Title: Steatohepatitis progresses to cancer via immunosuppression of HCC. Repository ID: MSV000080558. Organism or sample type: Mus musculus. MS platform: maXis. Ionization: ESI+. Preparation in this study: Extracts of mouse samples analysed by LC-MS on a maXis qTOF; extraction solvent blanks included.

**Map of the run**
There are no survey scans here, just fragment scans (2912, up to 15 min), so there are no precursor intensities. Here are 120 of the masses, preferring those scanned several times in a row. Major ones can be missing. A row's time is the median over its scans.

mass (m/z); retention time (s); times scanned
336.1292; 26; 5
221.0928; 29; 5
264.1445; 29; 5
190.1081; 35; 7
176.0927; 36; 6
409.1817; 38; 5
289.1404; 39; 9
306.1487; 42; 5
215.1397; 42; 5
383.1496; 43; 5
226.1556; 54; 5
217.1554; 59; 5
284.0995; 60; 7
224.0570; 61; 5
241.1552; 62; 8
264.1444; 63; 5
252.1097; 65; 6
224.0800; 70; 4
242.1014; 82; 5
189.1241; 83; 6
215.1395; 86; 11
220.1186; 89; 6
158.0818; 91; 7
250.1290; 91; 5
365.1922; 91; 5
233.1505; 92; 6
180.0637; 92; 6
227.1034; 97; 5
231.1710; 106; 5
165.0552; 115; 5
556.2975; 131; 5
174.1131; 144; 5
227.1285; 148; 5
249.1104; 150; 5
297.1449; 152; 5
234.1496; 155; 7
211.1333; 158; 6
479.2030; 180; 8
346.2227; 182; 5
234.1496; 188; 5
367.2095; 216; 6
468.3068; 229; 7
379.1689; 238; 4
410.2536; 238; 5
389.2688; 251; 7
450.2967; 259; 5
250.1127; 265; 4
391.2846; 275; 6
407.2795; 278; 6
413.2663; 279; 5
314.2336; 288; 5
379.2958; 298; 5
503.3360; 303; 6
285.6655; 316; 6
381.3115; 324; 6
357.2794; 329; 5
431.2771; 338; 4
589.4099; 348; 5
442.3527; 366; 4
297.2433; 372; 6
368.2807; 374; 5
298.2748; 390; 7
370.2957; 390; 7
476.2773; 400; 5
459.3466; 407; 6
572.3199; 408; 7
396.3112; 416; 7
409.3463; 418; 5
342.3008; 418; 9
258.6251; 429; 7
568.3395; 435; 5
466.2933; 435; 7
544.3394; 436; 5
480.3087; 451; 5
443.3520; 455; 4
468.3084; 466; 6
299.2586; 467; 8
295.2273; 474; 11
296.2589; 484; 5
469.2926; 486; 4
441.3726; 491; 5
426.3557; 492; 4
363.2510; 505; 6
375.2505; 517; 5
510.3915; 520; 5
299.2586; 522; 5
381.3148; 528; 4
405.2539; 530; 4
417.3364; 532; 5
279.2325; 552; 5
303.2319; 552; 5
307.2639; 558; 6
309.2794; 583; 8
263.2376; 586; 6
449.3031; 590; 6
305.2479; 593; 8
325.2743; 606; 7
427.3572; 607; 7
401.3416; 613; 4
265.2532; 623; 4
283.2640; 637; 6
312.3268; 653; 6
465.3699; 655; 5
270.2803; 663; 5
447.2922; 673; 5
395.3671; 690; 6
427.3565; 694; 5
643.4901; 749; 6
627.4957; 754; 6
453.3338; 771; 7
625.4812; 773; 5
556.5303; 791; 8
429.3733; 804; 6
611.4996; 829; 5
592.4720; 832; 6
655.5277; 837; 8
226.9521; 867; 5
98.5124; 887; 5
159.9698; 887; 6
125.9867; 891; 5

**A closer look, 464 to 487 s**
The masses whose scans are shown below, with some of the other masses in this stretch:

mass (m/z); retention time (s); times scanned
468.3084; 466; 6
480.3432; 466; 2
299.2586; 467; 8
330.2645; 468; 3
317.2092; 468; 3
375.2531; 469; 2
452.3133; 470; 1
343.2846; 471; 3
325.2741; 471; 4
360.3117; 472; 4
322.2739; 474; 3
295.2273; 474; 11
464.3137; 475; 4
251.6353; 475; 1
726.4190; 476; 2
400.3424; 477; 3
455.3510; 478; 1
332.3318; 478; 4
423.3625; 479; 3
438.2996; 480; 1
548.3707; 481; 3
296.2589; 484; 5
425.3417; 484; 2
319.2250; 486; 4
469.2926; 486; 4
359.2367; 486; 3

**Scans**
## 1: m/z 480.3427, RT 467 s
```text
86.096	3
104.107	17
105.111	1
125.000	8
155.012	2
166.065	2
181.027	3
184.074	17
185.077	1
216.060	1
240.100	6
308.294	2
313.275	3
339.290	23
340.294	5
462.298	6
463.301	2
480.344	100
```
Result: C24H51NO6P+; most likely C24H50NO6P as [M+H]+. No structure assigned. Likely class: Glycerophospholipids.
Peaks:
  m/z 480.344 precursor
  m/z 339.290 C21H39O3+
  m/z 313.275 C19H37O3+
  m/z 308.294 C20H38NO+
  m/z 240.100 C8H19NO5P+
  m/z 184.074 C5H15NO4P+
  m/z 181.027 C5H10O5P+
  m/z 125.000 C2H6O4P+
  m/z 104.107 C5H14NO+
  m/z 86.096 C5H12N+

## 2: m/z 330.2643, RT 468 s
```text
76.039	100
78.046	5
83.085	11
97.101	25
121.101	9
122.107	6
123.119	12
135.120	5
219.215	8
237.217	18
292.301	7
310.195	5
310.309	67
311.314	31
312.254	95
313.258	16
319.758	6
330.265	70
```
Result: C18H36NO4+; most likely C18H35NO4 as [M+H]+. No structure assigned. Likely class: Carboxylic acids and derivatives.
Peaks:
  m/z 330.265 precursor
  m/z 312.254 C18H34NO3+ (H2O lost)
  m/z 121.101 C9H13+
  m/z 97.101 C7H13+
  m/z 83.085 C6H11+
  m/z 76.039 C2H6NO2+

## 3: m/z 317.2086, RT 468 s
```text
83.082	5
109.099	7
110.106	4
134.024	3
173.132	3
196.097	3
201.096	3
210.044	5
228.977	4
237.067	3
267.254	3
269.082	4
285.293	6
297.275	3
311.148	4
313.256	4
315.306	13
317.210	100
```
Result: Tentative composition C20H29O3+. A better scan would help confirm this.

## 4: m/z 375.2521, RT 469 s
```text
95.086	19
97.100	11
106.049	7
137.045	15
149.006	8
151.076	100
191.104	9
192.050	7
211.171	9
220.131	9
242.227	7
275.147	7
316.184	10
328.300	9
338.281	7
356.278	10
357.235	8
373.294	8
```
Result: Tentative composition C23H35O4+.
Peaks:
  m/z 211.171 C13H23O2+
  m/z 151.076 C9H11O2+
  m/z 95.086 C7H11+

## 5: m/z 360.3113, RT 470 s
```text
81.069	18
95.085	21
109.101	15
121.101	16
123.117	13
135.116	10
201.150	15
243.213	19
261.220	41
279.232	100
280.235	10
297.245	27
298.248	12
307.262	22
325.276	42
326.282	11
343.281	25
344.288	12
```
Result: C20H42NO4+; most likely C20H38O4 as [M+NH4]+. No structure assigned. Likely class: Fatty Acyls.
Peaks:
  m/z 325.276 C20H37O3+ (H2O + NH3 lost)
  m/z 307.262 C20H35O2+ (2 H2O + NH3 lost)
  m/z 297.245 C18H33O3+
  m/z 279.232 C18H31O2+
  m/z 261.220 C18H29O+
  m/z 243.213 C18H27+
  m/z 135.116 C10H15+
  m/z 123.117 C9H15+
  m/z 121.101 C9H13+
  m/z 109.101 C8H13+
  m/z 95.085 C7H11+
  m/z 81.069 C6H9+

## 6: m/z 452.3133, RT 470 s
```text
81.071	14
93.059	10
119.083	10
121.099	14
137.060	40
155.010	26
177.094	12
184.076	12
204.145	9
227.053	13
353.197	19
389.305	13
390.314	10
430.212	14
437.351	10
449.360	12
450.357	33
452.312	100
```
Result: Tentative composition C22H47NO6P+. A better scan would help confirm this.

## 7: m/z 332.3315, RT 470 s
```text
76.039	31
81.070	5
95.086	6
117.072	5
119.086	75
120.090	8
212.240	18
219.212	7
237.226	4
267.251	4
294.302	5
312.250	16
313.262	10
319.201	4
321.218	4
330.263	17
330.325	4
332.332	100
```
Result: The ion is C23H42N+. A better scan would help confirm this.

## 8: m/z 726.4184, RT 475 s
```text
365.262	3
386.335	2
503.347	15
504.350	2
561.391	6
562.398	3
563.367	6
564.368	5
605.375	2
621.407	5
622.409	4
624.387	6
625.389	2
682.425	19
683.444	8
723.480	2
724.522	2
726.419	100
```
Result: Tentative composition C39H61NNaO10+.
Peaks:
  m/z 726.419 precursor
  m/z 682.425 C38H61NNaO8+ (CO2 lost)
  m/z 621.407 C38H55NO6+•
  m/z 564.368 C33H51NNaO5+
  m/z 562.398 C29H56NO9+
  m/z 503.347 C32H48NaO3+

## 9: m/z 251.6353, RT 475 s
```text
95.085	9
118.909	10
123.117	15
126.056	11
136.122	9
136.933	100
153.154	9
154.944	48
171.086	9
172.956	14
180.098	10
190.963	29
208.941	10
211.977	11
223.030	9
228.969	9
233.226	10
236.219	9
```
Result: Reads as inorganic or metal-containing ion. A better scan would help confirm this.

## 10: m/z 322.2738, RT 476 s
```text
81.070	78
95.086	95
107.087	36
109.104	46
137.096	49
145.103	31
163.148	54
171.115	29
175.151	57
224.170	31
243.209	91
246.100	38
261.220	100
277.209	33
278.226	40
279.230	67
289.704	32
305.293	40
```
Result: The ion is C20H36NO2+.

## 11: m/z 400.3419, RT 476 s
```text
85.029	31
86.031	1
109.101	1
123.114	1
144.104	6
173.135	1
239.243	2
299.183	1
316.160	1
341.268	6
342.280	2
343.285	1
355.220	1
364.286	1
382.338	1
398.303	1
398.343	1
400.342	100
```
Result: The ion is C23H46NO4+. Likely class: Fatty Acyls. A better scan would help confirm this.
Peaks:
  m/z 400.342 precursor
  m/z 341.268 C20H37O4+ (C3H9N lost)
  m/z 109.101 C8H13+
  m/z 85.029 C4H5O2+

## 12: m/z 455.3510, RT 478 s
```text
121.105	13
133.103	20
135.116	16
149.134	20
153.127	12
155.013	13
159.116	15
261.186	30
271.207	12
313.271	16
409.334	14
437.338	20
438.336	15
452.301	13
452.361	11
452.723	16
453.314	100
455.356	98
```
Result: The ion is C30H47O3+. A better scan would help confirm this.

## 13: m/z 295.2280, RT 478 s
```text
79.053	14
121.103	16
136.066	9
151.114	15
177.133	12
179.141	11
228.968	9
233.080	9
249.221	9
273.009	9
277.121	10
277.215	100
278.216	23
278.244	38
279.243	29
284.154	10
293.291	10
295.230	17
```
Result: Tentative composition C18H31O3+.

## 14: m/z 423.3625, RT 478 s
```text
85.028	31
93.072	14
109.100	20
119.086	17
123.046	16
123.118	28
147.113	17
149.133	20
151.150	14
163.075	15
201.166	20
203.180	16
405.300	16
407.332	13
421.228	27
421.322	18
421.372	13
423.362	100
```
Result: Tentative composition C30H47O+. A better scan would help confirm this.

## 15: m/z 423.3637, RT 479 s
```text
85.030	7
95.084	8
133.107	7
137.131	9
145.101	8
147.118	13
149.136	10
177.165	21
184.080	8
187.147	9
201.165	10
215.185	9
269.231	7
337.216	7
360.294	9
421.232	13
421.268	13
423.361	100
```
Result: The ion is C30H47O+. A better scan would help confirm this.

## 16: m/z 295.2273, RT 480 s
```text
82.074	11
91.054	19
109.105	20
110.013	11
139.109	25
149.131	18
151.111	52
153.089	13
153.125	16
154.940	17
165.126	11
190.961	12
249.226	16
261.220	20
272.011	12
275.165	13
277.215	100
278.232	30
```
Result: The ion is C18H31O3+. Some main peaks are unassigned, so the spectrum may be mixed.

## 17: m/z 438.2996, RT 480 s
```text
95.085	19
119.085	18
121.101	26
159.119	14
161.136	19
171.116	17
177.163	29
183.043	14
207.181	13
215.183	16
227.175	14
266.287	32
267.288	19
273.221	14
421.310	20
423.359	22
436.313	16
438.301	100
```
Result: Tentative composition C21H45NO6P+. A better scan would help confirm this.

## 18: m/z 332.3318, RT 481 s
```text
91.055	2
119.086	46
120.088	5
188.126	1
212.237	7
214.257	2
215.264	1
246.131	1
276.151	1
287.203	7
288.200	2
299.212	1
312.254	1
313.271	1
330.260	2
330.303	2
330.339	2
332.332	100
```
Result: The ion is C23H42N+. A better scan would help confirm this.
Peaks:
  m/z 332.332 precursor
  m/z 212.237 C14H30N+
  m/z 119.086 C9H11+

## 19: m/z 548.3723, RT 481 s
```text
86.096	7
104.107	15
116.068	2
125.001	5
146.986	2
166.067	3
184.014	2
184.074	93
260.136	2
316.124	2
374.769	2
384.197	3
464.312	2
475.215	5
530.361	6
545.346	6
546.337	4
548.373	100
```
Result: Tentatively the lipid LPC 20:2 (C28H54NO7P, [M+H]+).
Peaks:
  m/z 548.373 precursor
  m/z 530.361 C28H53NO6P+ (H2O lost)
  m/z 184.074 C5H15NO4P+
  m/z 125.001 C2H6O4P+
  m/z 104.107 C5H14NO+
  m/z 86.096 C5H12N+

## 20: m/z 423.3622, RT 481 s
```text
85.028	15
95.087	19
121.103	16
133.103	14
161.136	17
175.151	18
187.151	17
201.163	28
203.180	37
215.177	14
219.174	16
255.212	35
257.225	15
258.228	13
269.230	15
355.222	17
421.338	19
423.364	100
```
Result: The ion is C30H47O+.

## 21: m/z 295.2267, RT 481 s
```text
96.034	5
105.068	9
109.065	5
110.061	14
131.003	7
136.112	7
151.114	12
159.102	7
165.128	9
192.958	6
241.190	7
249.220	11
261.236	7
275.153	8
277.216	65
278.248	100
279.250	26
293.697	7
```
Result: C18H31O3+; most likely C18H30O3 as [M+H]+. No structure assigned. Some main peaks are unassigned, so the spectrum may be mixed.

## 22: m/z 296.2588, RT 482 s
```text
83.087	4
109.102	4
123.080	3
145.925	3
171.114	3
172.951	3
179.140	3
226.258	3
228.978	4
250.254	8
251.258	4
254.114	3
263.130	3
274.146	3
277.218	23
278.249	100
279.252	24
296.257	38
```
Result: C18H34NO2+; most likely C18H33NO2 as [M+H]+. No structure assigned.
Peaks:
  m/z 296.257 precursor
  m/z 278.249 C18H32NO+ (H2O lost)
  m/z 250.254 C17H32N+ (CH2O2 lost)
  m/z 109.102 C8H13+

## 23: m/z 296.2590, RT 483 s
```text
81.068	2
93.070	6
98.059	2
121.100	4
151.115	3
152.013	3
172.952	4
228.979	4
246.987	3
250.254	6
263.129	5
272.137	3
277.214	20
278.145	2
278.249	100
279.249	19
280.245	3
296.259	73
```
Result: C18H34NO2+; most likely C18H33NO2 as [M+H]+. No structure assigned.
Peaks:
  m/z 296.259 precursor
  m/z 278.249 C18H32NO+ (H2O lost)
  m/z 250.254 C17H32N+ (CH2O2 lost)
  m/z 93.070 C7H9+

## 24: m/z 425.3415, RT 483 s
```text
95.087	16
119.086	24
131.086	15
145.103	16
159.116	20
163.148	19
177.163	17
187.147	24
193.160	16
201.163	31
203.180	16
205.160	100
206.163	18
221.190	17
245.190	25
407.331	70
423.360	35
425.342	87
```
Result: C29H45O2+; most likely C29H44O2 as [M+H]+. No structure assigned. Likely class: Prenol lipids.
Peaks:
  m/z 425.342 precursor
  m/z 407.331 C29H43O+ (H2O lost)
  m/z 245.190 C17H25O+
  m/z 221.190 C15H25O+
  m/z 205.160 C14H21O+
  m/z 203.180 C15H23+
  m/z 201.163 C15H21+
  m/z 193.160 C13H21O+
  m/z 187.147 C14H19+
  m/z 177.163 C13H21+
  m/z 163.148 C12H19+
  m/z 159.116 C12H15+
  m/z 131.086 C10H11+
  m/z 119.086 C9H11+

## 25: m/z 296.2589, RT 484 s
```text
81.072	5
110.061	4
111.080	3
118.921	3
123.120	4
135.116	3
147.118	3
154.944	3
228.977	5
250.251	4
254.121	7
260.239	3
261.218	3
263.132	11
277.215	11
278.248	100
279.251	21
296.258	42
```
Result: Tentative composition C18H34NO2+.
Peaks:
  m/z 296.258 precursor
  m/z 278.248 C18H32NO+ (H2O lost)
  m/z 250.251 C17H32N+ (CH2O2 lost)
  m/z 110.061 C6H8NO+

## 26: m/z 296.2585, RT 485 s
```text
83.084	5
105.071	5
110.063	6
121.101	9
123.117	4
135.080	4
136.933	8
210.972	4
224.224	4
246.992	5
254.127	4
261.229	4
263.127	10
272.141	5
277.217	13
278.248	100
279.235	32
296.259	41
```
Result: C18H34NO2+; most likely C18H33NO2 as [M+H]+. No structure assigned.
Peaks:
  m/z 296.259 precursor
  m/z 278.248 C18H32NO+ (H2O lost)
  m/z 135.080 C9H11O+
  m/z 123.117 C9H15+
  m/z 121.101 C9H13+
  m/z 105.071 C8H9+

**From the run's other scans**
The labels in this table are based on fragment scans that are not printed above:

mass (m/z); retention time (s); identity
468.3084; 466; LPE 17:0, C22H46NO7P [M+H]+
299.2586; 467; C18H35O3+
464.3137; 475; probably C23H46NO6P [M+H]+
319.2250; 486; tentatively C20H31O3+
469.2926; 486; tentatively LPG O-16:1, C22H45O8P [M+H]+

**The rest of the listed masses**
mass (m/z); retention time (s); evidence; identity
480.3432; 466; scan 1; probably C24H50NO6P [M+H]+
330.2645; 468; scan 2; probably C18H35NO4 [M+H]+
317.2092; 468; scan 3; tentatively C20H29O3+
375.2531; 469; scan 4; tentatively C23H35O4+
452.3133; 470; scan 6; tentatively C22H47NO6P+
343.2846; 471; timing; probably [M+H]+ of the molecule that gives 360.3117 (C20H38O4)
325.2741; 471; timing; probably [M+H-H2O]+ of the molecule that gives 360.3117 (C20H38O4)
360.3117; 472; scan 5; probably C20H38O4 [M+NH4]+
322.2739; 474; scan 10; probably C20H36NO2+
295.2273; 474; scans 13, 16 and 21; probably C18H30O3 [M+H]+ (the spectrum may be mixed)
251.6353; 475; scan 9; probably an inorganic or metal-containing ion
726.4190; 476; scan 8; tentatively C39H61NNaO10+
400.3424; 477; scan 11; probably C23H46NO4+
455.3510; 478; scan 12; probably C30H47O3+
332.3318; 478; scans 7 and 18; probably C23H42N+
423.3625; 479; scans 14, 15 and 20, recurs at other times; tentatively C30H47O+ (perhaps background, or a peak's tail)
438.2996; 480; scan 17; tentatively C21H45NO6P+
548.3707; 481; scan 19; tentatively LPC 20:2, C28H54NO7P [M+H]+
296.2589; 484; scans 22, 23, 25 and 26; probably C18H33NO2 [M+H]+
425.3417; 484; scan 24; probably C29H44O2 [M+H]+
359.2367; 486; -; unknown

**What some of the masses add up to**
- At 472 s, 3 masses probably come from one molecule, C20H38O4: 360.3117 [M+NH4]+, 343.2846 [M+H]+ and 325.2741 [M+H-H2O]+.